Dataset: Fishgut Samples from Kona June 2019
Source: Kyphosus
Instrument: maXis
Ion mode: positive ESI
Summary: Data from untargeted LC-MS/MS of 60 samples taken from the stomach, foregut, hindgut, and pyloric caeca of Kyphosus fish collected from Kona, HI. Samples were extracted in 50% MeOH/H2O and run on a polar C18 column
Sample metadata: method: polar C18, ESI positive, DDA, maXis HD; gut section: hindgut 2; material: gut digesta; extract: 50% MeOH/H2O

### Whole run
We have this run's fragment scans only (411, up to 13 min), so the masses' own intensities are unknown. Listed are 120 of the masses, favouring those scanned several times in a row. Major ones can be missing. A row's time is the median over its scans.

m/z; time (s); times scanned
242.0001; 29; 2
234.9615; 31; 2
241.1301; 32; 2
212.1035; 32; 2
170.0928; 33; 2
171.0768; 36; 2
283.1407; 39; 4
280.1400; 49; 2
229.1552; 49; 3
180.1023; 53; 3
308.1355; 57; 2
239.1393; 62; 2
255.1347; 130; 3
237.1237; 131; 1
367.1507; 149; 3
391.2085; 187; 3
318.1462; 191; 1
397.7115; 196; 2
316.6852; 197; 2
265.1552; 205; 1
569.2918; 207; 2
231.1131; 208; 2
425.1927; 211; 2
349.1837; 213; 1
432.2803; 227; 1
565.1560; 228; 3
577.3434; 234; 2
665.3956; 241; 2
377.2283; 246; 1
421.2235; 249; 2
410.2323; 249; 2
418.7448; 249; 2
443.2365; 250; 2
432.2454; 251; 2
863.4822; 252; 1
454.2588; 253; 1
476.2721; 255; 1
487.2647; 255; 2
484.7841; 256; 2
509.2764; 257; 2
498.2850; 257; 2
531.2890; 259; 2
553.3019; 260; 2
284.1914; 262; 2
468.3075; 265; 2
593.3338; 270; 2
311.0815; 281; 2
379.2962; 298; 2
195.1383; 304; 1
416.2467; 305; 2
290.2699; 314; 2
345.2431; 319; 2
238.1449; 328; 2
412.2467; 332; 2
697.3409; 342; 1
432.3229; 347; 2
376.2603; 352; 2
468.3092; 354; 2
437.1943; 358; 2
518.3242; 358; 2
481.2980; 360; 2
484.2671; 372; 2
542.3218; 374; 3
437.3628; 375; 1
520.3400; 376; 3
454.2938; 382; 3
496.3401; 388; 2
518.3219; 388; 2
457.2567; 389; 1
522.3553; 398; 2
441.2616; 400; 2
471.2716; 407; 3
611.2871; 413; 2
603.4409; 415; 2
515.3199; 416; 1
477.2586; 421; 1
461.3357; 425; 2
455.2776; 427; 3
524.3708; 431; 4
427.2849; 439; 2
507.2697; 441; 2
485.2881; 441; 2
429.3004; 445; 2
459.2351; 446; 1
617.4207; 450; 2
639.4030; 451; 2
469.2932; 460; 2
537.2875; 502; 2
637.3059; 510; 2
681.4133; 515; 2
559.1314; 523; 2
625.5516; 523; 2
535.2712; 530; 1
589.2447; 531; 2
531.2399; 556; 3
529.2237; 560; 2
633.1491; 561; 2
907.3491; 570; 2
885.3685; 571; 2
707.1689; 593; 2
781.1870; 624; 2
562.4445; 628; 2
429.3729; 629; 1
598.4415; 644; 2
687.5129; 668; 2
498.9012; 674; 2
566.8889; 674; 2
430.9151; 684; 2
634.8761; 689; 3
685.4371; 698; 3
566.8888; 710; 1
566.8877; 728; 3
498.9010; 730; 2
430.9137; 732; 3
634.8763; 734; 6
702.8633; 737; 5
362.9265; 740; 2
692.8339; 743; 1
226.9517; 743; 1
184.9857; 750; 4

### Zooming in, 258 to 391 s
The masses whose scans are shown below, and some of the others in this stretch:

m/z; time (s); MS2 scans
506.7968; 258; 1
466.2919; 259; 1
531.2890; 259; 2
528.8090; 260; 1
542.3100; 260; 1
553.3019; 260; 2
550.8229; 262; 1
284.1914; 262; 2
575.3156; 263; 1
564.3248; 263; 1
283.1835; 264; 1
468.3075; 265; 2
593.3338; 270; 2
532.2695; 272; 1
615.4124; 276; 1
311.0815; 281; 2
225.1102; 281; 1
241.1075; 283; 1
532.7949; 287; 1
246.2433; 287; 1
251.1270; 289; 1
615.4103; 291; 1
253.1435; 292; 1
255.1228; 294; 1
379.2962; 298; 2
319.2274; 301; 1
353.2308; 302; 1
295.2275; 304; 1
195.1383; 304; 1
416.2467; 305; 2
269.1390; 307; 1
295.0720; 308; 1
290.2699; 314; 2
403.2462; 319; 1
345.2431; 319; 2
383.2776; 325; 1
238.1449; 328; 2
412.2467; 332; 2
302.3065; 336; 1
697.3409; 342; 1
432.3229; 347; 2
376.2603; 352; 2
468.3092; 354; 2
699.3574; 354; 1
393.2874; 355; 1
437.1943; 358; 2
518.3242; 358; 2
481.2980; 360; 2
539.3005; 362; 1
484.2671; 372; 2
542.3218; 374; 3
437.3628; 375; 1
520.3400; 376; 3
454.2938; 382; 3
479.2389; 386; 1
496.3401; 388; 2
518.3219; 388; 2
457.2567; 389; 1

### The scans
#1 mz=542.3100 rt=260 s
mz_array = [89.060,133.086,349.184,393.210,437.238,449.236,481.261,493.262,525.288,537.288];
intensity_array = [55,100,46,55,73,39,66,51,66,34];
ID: Fragments with one fitting formula: 133.086 C6H13O3+, 89.060 C4H9O2+.

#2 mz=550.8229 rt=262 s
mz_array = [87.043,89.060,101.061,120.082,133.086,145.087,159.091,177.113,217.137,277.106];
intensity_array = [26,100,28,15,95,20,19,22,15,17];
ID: Fragments with one fitting formula: 101.061 C5H9O2+, 89.060 C4H9O2+.

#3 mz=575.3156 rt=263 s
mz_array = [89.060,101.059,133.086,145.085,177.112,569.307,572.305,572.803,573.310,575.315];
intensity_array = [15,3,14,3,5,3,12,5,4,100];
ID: Fragments with one fitting formula: 89.060 C4H9O2+.

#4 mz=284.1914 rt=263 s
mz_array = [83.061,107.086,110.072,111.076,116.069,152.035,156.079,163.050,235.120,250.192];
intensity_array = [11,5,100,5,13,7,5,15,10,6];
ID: Fragments with one fitting formula: 110.072 C5H8N3+, 83.061 C4H7N2+.

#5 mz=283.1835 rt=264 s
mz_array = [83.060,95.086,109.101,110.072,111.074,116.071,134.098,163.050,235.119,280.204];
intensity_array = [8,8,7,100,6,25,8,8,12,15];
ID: Fragments with one fitting formula: 95.086 C7H11+, 83.060 C4H7N2+.

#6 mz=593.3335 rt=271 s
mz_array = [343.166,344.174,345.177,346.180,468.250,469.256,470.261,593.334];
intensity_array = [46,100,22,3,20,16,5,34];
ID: Ion C33H45N4O6+, likely [M+H]+ of C33H44N4O6; structure open. (p = 0.74). Likely class: Tetrapyrroles and derivatives.
Assigned peaks:
  m/z 593.334 precursor
  m/z 469.256 C26H35N3O5+•
  m/z 468.250 C26H34N3O5+ loss of C7H11NO
  m/z 344.174 C19H24N2O4+•
  m/z 343.166 C19H23N2O4+
Possible structures for C33H44N4O6 [M+H]+ (probability):
  CCC1=C(C)C(Cc2[nH]c(C=C3N=C(CC4NC(=O)C(C)C4CC)C(C)=C3CCC(=O)O)c(CCC(=O)O)c2C)NC1=O (in silico): 0.16
  none of these: 0.84

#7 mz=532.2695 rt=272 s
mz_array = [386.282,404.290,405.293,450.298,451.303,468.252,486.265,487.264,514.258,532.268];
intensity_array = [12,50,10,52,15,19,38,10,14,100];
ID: Formula candidates: C24H42N3O8S+ 0.62. The first would be C24H41N3O8S as [M+H]+. If C24H42N3O8S+: fragments: 514.258 C24H40N3O7S+, 486.265 C23H40N3O6S+, 468.252 C23H38N3O5S+, 450.298 C24H40N3O5+, 386.282 C23H36N3O2+. Precursor loses H2O to 514.258, CH2O2 to 486.265.

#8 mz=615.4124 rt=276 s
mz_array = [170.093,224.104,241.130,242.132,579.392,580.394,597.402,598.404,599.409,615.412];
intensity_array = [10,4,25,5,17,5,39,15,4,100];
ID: [M+H]+ of C34H54N4O6; best candidate, uncertain: CC(CCC(=O)O)C1CCC2C3C(O)CC4CC(NCCC(=O)NC(Cc5cncn5C)C(=O)O)CCC4(C)C3CCC12C. (p = 0.54).
Assigned peaks:
  m/z 615.412 precursor
  m/z 597.402 C34H53N4O5+ loss of H2O
  m/z 579.392 C34H51N4O4+ loss of 2 H2O
  m/z 241.130 C10H17N4O3+
  m/z 224.104 C10H14N3O3+
  m/z 170.093 C7H12N3O2+
Possible structures for C34H54N4O6 [M+H]+ (probability):
  CC(CCC(=O)O)C1CCC2C3C(O)CC4CC(NCCC(=O)NC(Cc5cncn5C)C(=O)O)CCC4(C)C3CCC12C: 0.54
  CC(CCC(=O)NCCC(=O)NC(Cc1cncn1C)C(=O)O)C1CCC2C3CCC4CC(O)CCC4(C)C3CC(O)C12C (in silico): 0.06
  none of these: 0.40

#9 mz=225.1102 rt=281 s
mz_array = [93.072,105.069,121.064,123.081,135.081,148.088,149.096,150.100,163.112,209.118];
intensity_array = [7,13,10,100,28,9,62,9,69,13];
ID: No annotation.

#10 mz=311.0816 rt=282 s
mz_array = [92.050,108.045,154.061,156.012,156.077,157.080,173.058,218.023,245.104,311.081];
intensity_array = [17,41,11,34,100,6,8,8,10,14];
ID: Likely Sulfadimethoxine, COc1cc(NS(=O)(=O)c2ccc(N)cc2)nc(OC)n1 (C12H14N4O4S, [M+H]+). (p = 0.79).
Assigned peaks:
  m/z 311.081 precursor
  m/z 245.104 C12H13N4O2+ loss of H2O2S
  m/z 218.023 C6H8N3O4S+ loss of C6H7N
  m/z 156.077 C6H10N3O2+ loss of C6H5NO2S
  m/z 156.012 C6H6NO2S+ loss of C6H9N3O2
  m/z 154.061 C6H8N3O2+ loss of C6H7NO2S
  m/z 108.045 C6H6NO+
  m/z 92.050 C6H6N+
Possible structures for C12H14N4O4S [M+H]+ (probability):
  Sulfadimethoxine, COc1cc(NS(=O)(=O)c2ccc(N)cc2)nc(OC)n1: 0.79
  sulphamoprine, COc1cc(OC)nc(NS(=O)(=O)c2ccc(N)cc2)n1: 0.09
  Sulfadoxine, COc1ncnc(NS(=O)(=O)c2ccc(N)cc2)c1OC: 0.05
  none of these: 0.07

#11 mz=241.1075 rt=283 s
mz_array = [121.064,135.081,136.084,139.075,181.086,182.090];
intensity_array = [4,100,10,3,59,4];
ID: Ion C12H17O5+, likely [M+H]+ of C12H16O5; structure open. (p = 0.89).
Assigned peaks:
  m/z 181.086 C10H13O3+ loss of C2H4O2
  m/z 135.081 C9H11O+ loss of C3H6O4
  m/z 121.064 C8H9O+ loss of C4H8O4
Possible structures for C12H16O5 [M+H]+ (probability):
  3,4-dimethyl-5-carboxyethyl-2-furanpropanoic acid, Cc1c(CCC(=O)O)oc(CCC(=O)O)c1C: 0.44
  2-(2-carboxyethyl)-4,5-diethylfuran-3-carboxylic acid, CCc1oc(CCC(=O)O)c(C(=O)O)c1CC: 0.11
  CC1=C(CCC(=O)O)C(=O)C(CC(=O)O)CC1: 0.07
  3-methyl-5-carboxypropyl-2-furanpropanoic acid, Cc1cc(CCCC(=O)O)oc1CCC(=O)O: 0.05
  4-[2-(2-carboxyethyl)-4-methylfuran-3-yl]butanoic acid, Cc1coc(CCC(=O)O)c1CCCC(=O)O: 0.04
  none of these: 0.29

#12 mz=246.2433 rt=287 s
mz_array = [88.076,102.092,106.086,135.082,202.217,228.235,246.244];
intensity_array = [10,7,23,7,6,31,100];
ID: Composition C14H32NO2+; not identified further. (p = 1.00).
Assigned peaks:
  m/z 246.244 precursor
  m/z 202.217 C12H28NO+ loss of C2H4O

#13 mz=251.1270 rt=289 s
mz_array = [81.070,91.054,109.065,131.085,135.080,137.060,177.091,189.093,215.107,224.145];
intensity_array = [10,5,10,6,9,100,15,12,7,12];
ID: Formula candidates: C14H19O4+ 0.19. Fragments with one fitting formula: 91.054 C7H7+, 81.070 C6H9+.

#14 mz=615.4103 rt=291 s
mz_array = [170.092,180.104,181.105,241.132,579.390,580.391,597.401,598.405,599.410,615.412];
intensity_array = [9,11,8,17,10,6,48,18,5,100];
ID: [M+H]+ of C34H54N4O6; best candidate, uncertain: CC(CCC(=O)O)C1CCC2C3C(O)CC4CC(NCCC(=O)NC(Cc5cncn5C)C(=O)O)CCC4(C)C3CCC12C. (p = 0.53).
Assigned peaks:
  m/z 615.412 precursor
  m/z 597.401 C34H53N4O5+ loss of H2O
  m/z 579.390 C34H51N4O4+ loss of 2 H2O
  m/z 241.132 C12H19NO4+•
  m/z 170.092 C7H12N3O2+
Possible structures for C34H54N4O6 [M+H]+ (probability):
  CC(CCC(=O)O)C1CCC2C3C(O)CC4CC(NCCC(=O)NC(Cc5cncn5C)C(=O)O)CCC4(C)C3CCC12C: 0.53
  CC(CCC(=O)NCCC(=O)NC(Cc1cncn1C)C(=O)O)C1CCC2C3CCC4CC(O)CCC4(C)C3CC(O)C12C (in silico): 0.06
  none of these: 0.41

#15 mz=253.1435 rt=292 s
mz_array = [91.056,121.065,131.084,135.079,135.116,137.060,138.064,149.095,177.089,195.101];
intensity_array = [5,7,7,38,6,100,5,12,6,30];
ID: Fragments with one fitting formula: 137.060 C8H9O2+, 135.116 C10H15+, 121.065 C8H9O+.

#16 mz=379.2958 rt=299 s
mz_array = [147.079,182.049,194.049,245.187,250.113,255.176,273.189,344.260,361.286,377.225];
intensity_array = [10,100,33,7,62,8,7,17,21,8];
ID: Precursor loses H2O to 361.286, H2O + NH3 to 344.260.

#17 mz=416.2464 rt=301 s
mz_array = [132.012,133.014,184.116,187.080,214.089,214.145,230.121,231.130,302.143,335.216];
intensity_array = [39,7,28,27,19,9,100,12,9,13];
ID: Formula candidates: C21H38NO5S+ 0.22.

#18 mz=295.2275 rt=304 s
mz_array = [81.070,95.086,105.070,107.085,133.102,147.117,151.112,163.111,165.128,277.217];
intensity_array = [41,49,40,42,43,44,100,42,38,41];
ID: Tentatively the lipid FA 18:3;O (C18H30O3, [M+H]+). (p = 0.68).
Assigned peaks:
  m/z 277.217 C18H29O2+ loss of H2O
  m/z 165.128 C11H17O+ loss of C7H14O2
  m/z 163.111 C11H15O+ loss of C7H16O2
  m/z 151.112 C10H15O+ loss of C8H16O2
  m/z 147.117 C11H15+ loss of C7H16O3
  m/z 133.102 C10H13+ loss of C8H18O3
  m/z 107.085 C8H11+ loss of C10H20O3
  m/z 105.070 C8H9+ loss of C10H22O3
  m/z 95.086 C7H11+
  m/z 81.070 C6H9+

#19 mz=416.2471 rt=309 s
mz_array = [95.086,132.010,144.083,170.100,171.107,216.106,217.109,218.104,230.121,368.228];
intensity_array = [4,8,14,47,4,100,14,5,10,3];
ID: Formula candidates: C21H38NO5S+ 0.41.

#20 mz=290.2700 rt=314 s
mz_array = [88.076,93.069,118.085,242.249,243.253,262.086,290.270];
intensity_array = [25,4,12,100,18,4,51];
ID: Best ion formula, uncertain: C16H36NO3+. (p = 0.50).
Assigned peaks:
  m/z 290.270 precursor
  m/z 242.249 C15H32NO+ loss of CH4O2
  m/z 93.069 C7H9+
  m/z 88.076 C4H10NO+
Possible structures for C16H36NO3 [M]+ (probability):
  dodecyl-hydroxy-bis(2-hydroxyethyl)azanium, CCCCCCCCCCCC[N+](O)(CCO)CCO: 0.43
  none of these: 0.57

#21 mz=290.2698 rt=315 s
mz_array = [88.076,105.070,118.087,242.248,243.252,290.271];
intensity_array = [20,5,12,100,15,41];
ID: Best ion formula, uncertain: C16H36NO3+. (p = 0.50).
Assigned peaks:
  m/z 290.271 precursor
  m/z 242.248 C15H32NO+ loss of CH4O2
  m/z 118.087 C5H12NO2+ loss of C11H24O
  m/z 105.070 C8H9+
  m/z 88.076 C4H10NO+
Possible structures for C16H36NO3 [M]+ (probability):
  dodecyl-hydroxy-bis(2-hydroxyethyl)azanium, CCCCCCCCCCCC[N+](O)(CCO)CCO: 0.43
  none of these: 0.57

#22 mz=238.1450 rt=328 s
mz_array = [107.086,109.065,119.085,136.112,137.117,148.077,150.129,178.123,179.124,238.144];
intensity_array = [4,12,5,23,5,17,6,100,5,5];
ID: Ion C13H20NO3+, likely [M+H]+ of C13H19NO3; structure open. (p = 0.85).
Assigned peaks:
  m/z 238.144 precursor
  m/z 178.123 C11H16NO+ loss of C2H4O2
  m/z 148.077 C9H10NO+ loss of C4H10O2
  m/z 136.112 C9H14N+ loss of C4H6O3
  m/z 119.085 C9H11+ loss of C4H9NO3
  m/z 109.065 C7H9O+ loss of C6H11NO2

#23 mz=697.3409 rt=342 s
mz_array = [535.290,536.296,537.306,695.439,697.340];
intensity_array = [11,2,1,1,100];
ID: Ion C33H54NaO14+, likely [M+Na]+ of C33H54O14; structure open. A better scan would help confirm this. (p = 0.74)

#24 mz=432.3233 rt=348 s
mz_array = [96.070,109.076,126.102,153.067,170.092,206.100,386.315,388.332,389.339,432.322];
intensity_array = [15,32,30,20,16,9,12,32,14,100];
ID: Formula candidates: C25H42N3O3+ 0.22. Fragments with one fitting formula: 170.092 C7H12N3O2+, 126.102 C6H12N3+, 109.076 C6H9N2+.

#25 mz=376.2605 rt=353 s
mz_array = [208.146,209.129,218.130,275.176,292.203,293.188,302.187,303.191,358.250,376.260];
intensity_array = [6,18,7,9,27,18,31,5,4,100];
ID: Likely CC(C)(C)C(=O)Nc1cc(NC(=O)C(C)(C)C)cc(NC(=O)C(C)(C)C)c1 (C21H33N3O3, [M+H]+). (p = 0.71). Likely class: Benzene and substituted derivatives.
Assigned peaks:
  m/z 376.260 precursor
  m/z 358.250 C21H32N3O2+ loss of H2O
  m/z 302.187 C17H24N3O2+ loss of C4H10O
  m/z 293.188 C19H23N3+•
  m/z 292.203 C16H26N3O2+ loss of C5H8O
  m/z 275.176 C16H23N2O2+ loss of C5H11NO
  m/z 218.130 C12H16N3O+ loss of C9H18O2
  m/z 209.129 C11H17N2O2+ loss of C10H17NO
  m/z 208.146 C11H18N3O+ loss of C10H16O2
Possible structures for C21H33N3O3 [M+H]+ (probability):
  CC(C)(C)C(=O)Nc1cc(NC(=O)C(C)(C)C)cc(NC(=O)C(C)(C)C)c1: 0.71
  none of these: 0.29

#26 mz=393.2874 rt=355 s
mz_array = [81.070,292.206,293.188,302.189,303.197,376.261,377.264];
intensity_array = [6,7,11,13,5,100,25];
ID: Elutes with scan 25, and together they fit one molecule, C21H33N3O3, as [M+H]+ there and [M+NH4]+ here. [M+NH4]+ of C21H33N3O3; best candidate, uncertain: CC(C)(C)C(=O)Nc1cc(NC(=O)C(C)(C)C)cc(NC(=O)C(C)(C)C)c1. (p = 0.66).
Assigned peaks:
  m/z 376.261 C21H34N3O3+ loss of NH3
  m/z 303.197 C19H27O3+ loss of C2H10N4
  m/z 302.189 C19H26O3+•
  m/z 293.188 C19H23N3+•
  m/z 81.070 C6H9+
Possible structures for C21H33N3O3 [M+NH4]+ (probability):
  CC(C)(C)C(=O)Nc1cc(NC(=O)C(C)(C)C)cc(NC(=O)C(C)(C)C)c1: 0.66
  N-[3,5-bis(2-methylbutanoylamino)phenyl]-2-methylbutanamide, CCC(C)C(=O)Nc1cc(NC(=O)C(C)CC)cc(NC(=O)C(C)CC)c1: 0.05
  none of these: 0.29

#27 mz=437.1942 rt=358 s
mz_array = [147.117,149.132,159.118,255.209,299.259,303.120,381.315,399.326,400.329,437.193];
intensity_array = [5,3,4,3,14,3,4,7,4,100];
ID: Best ion formula, uncertain: C24H30NaO6+. A better scan would help confirm this.

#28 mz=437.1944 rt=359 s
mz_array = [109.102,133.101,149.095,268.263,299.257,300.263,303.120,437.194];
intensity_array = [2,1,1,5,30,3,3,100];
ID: Best ion formula, uncertain: C24H30NaO6+. A better scan would help confirm this.

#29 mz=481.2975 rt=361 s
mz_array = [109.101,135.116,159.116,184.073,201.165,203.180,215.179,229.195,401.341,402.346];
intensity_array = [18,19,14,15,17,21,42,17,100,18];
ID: Ion C27H45O5S+, likely [M+H-2H2O]+ of C27H48O7S; structure open. (p = 0.81).
Assigned peaks:
  m/z 401.341 C27H45O2+ loss of SO3
  m/z 229.195 C17H25+
  m/z 215.179 C16H23+
  m/z 203.180 C15H23+
  m/z 201.165 C15H21+
  m/z 109.101 C8H13+

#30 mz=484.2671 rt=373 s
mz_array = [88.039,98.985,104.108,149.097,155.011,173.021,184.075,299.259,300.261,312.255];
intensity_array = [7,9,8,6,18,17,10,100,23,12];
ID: Tentatively the lipid LPS 15:0 (C21H42NO9P, [M+H]+). (p = 0.61).
Assigned peaks:
  m/z 312.255 C18H34NO3+ loss of C3H9O6P
  m/z 299.259 C18H35O3+ loss of C3H8NO6P
  m/z 173.021 C3H10O6P+
  m/z 155.011 C3H8O5P+
  m/z 104.108 C5H14NO+
  m/z 98.985 H4O4P+
  m/z 88.039 C3H6NO2+

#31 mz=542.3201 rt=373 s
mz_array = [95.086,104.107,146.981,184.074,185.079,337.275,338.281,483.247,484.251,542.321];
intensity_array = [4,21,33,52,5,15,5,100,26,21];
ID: Ion C26H50NNaO7P+, likely [M+Na]+ of C26H50NO7P; structure open. (p = 0.97).
Assigned peaks:
  m/z 542.321 precursor
  m/z 483.247 C23H41NaO7P+ loss of C3H9N
  m/z 337.275 C21H37O3+
  m/z 146.981 C2H5NaO4P+
  m/z 104.107 C5H14NO+
  m/z 95.086 C7H11+

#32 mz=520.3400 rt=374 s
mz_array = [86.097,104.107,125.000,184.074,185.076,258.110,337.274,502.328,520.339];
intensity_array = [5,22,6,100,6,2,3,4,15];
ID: Appears at about the same time as scan 31, and the two masses fit one molecule, C26H50NO7P, as [M+Na]+ there and [M+H]+ here. Lipid: LPC 18:2 (C26H50NO7P, [M+H]+).
Assigned peaks:
  m/z 520.339 precursor
  m/z 502.328 C26H49NO6P+ loss of H2O
  m/z 184.074 C5H15NO4P+
  m/z 125.000 C2H6O4P+
  m/z 104.107 C5H14NO+
  m/z 86.097 C5H12N+

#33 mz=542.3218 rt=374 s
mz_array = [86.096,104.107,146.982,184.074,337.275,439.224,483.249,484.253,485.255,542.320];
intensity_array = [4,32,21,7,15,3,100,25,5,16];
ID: Elutes with scan 32, and the two masses fit one molecule, C26H50NO7P, as [M+H]+ there and [M+Na]+ here. So this ion is probably C26H50NNaO7P+.
Assigned peaks:
  m/z 542.320 precursor
  m/z 483.249 C23H41NaO7P+ loss of C3H9N
  m/z 337.275 C21H37O3+
  m/z 146.982 C2H5NaO4P+
  m/z 104.107 C5H14NO+

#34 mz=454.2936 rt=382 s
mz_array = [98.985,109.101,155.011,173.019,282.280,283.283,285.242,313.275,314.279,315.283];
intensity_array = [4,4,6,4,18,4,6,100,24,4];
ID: lysophosphatidylethanolamine; LPE 16:0; C21H44NO7P; [M+H]+. The spectrum gives chain length, not branching or attachment site.
Assigned peaks:
  m/z 313.275 C19H37O3+ loss of C2H8NO4P
  m/z 285.242 C17H33O3+ loss of C4H12NO4P
  m/z 282.280 C18H36NO+ loss of C3H9O6P
  m/z 155.011 C3H8O5P+
  m/z 98.985 H4O4P+

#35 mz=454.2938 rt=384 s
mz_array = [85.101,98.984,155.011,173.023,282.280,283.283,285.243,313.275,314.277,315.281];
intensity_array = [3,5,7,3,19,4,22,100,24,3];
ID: Fragments are those of a lysophosphatidylethanolamine. Mass fits LPE 16:0, C21H44NO7P, as [M+H]+.
Assigned peaks:
  m/z 313.275 C19H37O3+ loss of C2H8NO4P
  m/z 285.243 C17H33O3+ loss of C4H12NO4P
  m/z 282.280 C18H36NO+ loss of C3H9O6P
  m/z 155.011 C3H8O5P+
  m/z 98.984 H4O4P+

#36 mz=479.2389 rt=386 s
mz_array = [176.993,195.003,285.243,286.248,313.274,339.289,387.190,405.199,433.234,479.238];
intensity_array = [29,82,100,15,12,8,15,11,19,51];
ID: Tentatively the lipid LPG 14:0 (C20H41O9P, [M+Na]+). (p = 0.59).
Assigned peaks:
  m/z 479.238 precursor
  m/z 433.234 C19H39NaO7P+ loss of CH2O2
  m/z 313.274 C19H37O3+ loss of CH4NaO6P
  m/z 285.243 C17H33O3+ loss of C3H8NaO6P
  m/z 195.003 C3H9NaO6P+
  m/z 176.993 C3H7NaO5P+

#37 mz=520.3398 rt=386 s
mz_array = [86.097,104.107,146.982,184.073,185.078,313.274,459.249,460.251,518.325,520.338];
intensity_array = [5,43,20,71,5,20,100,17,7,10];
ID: This mass peaks at the same time as that of scan 31, and the two masses fit one molecule, C26H50NO7P, as [M+Na]+ there and [M+H]+ here. That would make the ion C26H51NO7P+.

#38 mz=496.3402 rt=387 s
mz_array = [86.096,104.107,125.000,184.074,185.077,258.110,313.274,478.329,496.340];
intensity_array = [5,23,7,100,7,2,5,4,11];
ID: Level 3: LPC 16:0 | C24H50NO7P | [M+H]+.
Assigned peaks:
  m/z 496.340 precursor
  m/z 313.274 C19H37O3+ loss of C5H14NO4P
  m/z 184.074 C5H15NO4P+
  m/z 125.000 C2H6O4P+
  m/z 104.107 C5H14NO+
  m/z 86.096 C5H12N+

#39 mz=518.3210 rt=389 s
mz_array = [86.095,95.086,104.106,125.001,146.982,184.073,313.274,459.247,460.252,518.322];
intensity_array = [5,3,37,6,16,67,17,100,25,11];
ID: Appears at about the same time as scan 38, and the two masses fit one molecule, C24H50NO7P, as [M+H]+ there and [M+Na]+ here. Lipid LPC 16:0 (C24H50NO7P, [M+Na]+); chains and positions are not fixed. (p = 0.95).
Assigned peaks:
  m/z 518.322 precursor
  m/z 459.247 C21H41NaO7P+ loss of C3H9N
  m/z 313.274 C19H37O3+
  m/z 146.982 C2H5NaO4P+
  m/z 104.106 C5H14NO+

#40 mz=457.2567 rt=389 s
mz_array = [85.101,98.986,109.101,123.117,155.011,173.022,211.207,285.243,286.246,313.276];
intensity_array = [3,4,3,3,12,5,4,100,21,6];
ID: Comes out with scan 36, and the two masses fit one molecule, C20H41O9P, as [M+Na]+ there and [M+H]+ here. Tentatively the lipid LPG 14:0 (C20H41O9P, [M+H]+). (p = 0.67).
Assigned peaks:
  m/z 313.276 C19H37O3+ loss of CH5O6P
  m/z 285.243 C17H33O3+ loss of C3H9O6P
  m/z 173.022 C3H10O6P+
  m/z 155.011 C3H8O5P+

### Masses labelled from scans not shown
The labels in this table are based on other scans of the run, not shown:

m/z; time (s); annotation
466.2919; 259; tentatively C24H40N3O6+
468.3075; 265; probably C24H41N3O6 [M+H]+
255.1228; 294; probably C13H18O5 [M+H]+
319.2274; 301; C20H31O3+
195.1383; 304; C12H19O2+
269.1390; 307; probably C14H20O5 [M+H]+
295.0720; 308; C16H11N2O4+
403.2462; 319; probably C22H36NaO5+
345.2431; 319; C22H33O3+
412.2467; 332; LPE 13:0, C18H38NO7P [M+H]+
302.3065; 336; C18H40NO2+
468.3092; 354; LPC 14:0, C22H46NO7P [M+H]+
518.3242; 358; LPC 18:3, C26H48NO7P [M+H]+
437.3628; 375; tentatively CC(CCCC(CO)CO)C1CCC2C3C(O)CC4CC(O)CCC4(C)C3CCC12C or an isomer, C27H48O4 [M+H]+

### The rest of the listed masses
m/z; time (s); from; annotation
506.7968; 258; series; probably an ethoxylated polymer, in a series with steps of C2H4O
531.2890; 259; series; probably an ethoxylated polymer, in a series with steps of C2H4O
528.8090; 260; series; probably an ethoxylated polymer, in a series with steps of C2H4O
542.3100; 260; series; probably an ethoxylated polymer, in a series with steps of C2H4O
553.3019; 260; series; probably an ethoxylated polymer, in a series with steps of C2H4O
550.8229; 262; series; probably an ethoxylated polymer, in a series with steps of C2H4O
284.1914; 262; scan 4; unknown
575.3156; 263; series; probably an ethoxylated polymer, in a series with steps of C2H4O
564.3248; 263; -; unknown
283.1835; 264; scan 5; unknown
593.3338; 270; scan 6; probably C33H44N4O6 [M+H]+
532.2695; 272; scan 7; unknown
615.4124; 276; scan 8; tentatively CC(CCC(=O)O)C1CCC2C3C(O)CC4CC(NCCC(=O)NC(Cc5cncn5C)C(=O)O)CCC4(C)C3CCC12C, C34H54N4O6 [M+H]+
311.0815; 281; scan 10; likely Sulfadimethoxine, C12H14N4O4S [M+H]+, often an added standard
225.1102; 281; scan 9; unknown
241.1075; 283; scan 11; probably C12H16O5 [M+H]+
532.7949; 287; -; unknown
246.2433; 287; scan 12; C14H32NO2+
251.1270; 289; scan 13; unknown
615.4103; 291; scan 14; tentatively CC(CCC(=O)O)C1CCC2C3C(O)CC4CC(NCCC(=O)NC(Cc5cncn5C)C(=O)O)CCC4(C)C3CCC12C, C34H54N4O6 [M+H]+
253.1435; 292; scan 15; unknown
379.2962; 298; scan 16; unknown
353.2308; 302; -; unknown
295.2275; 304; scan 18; tentatively FA 18:3;O, C18H30O3 [M+H]+
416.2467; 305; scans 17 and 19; unknown
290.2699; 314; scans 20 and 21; tentatively C16H36NO3+
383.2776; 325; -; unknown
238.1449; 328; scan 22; probably C13H19NO3 [M+H]+
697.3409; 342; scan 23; probably C33H54O14 [M+Na]+
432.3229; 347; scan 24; unknown
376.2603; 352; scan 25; likely CC(C)(C)C(=O)Nc1cc(NC(=O)C(C)(C)C)cc(NC(=O)C(C)(C)C)c1, C21H33N3O3 [M+H]+, usually a lab contaminant
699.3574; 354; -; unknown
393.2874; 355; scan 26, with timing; probably [M+NH4]+ of the molecule that gives 376.2603 (C21H33N3O3), usually a lab contaminant
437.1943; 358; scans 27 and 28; tentatively C24H30NaO6+
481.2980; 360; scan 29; probably C27H48O7S [M+H-2H2O]+
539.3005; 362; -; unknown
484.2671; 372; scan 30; tentatively LPS 15:0, C21H42NO9P [M+H]+
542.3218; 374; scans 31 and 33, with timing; probably [M+Na]+ of the molecule that gives 520.3400 (LPC 18:2)
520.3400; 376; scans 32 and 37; LPC 18:2, C26H50NO7P [M+H]+
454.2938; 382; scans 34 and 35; LPE 16:0, C21H44NO7P [M+H]+
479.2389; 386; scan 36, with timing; probably [M+Na]+ of the molecule that gives 457.2567 (tentatively LPG 14:0)
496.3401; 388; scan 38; LPC 16:0, C24H50NO7P [M+H]+
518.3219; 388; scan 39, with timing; probably [M+Na]+ of the molecule that gives 496.3401 (LPC 16:0)
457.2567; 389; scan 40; tentatively LPG 14:0, C20H41O9P [M+H]+

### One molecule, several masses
- At 352 s, 2 masses probably come from one molecule, likely CC(C)(C)C(=O)Nc1cc(NC(=O)C(C)(C)C)cc(NC(=O)C(C)(C)C)c1 (C21H33N3O3), usually a lab contaminant: 376.2603 [M+H]+ and 393.2874 [M+NH4]+.
- At 376 s, 2 masses probably come from one molecule, LPC 18:2 (C26H50NO7P): 520.3400 [M+H]+ and 542.3218 [M+Na]+.
- At 388 s, 2 masses probably come from one molecule, LPC 16:0 (C24H50NO7P): 496.3401 [M+H]+ and 518.3219 [M+Na]+.
- At 389 s, 2 masses probably come from one molecule, tentatively LPG 14:0 (C20H41O9P): 457.2567 [M+H]+ and 479.2389 [M+Na]+.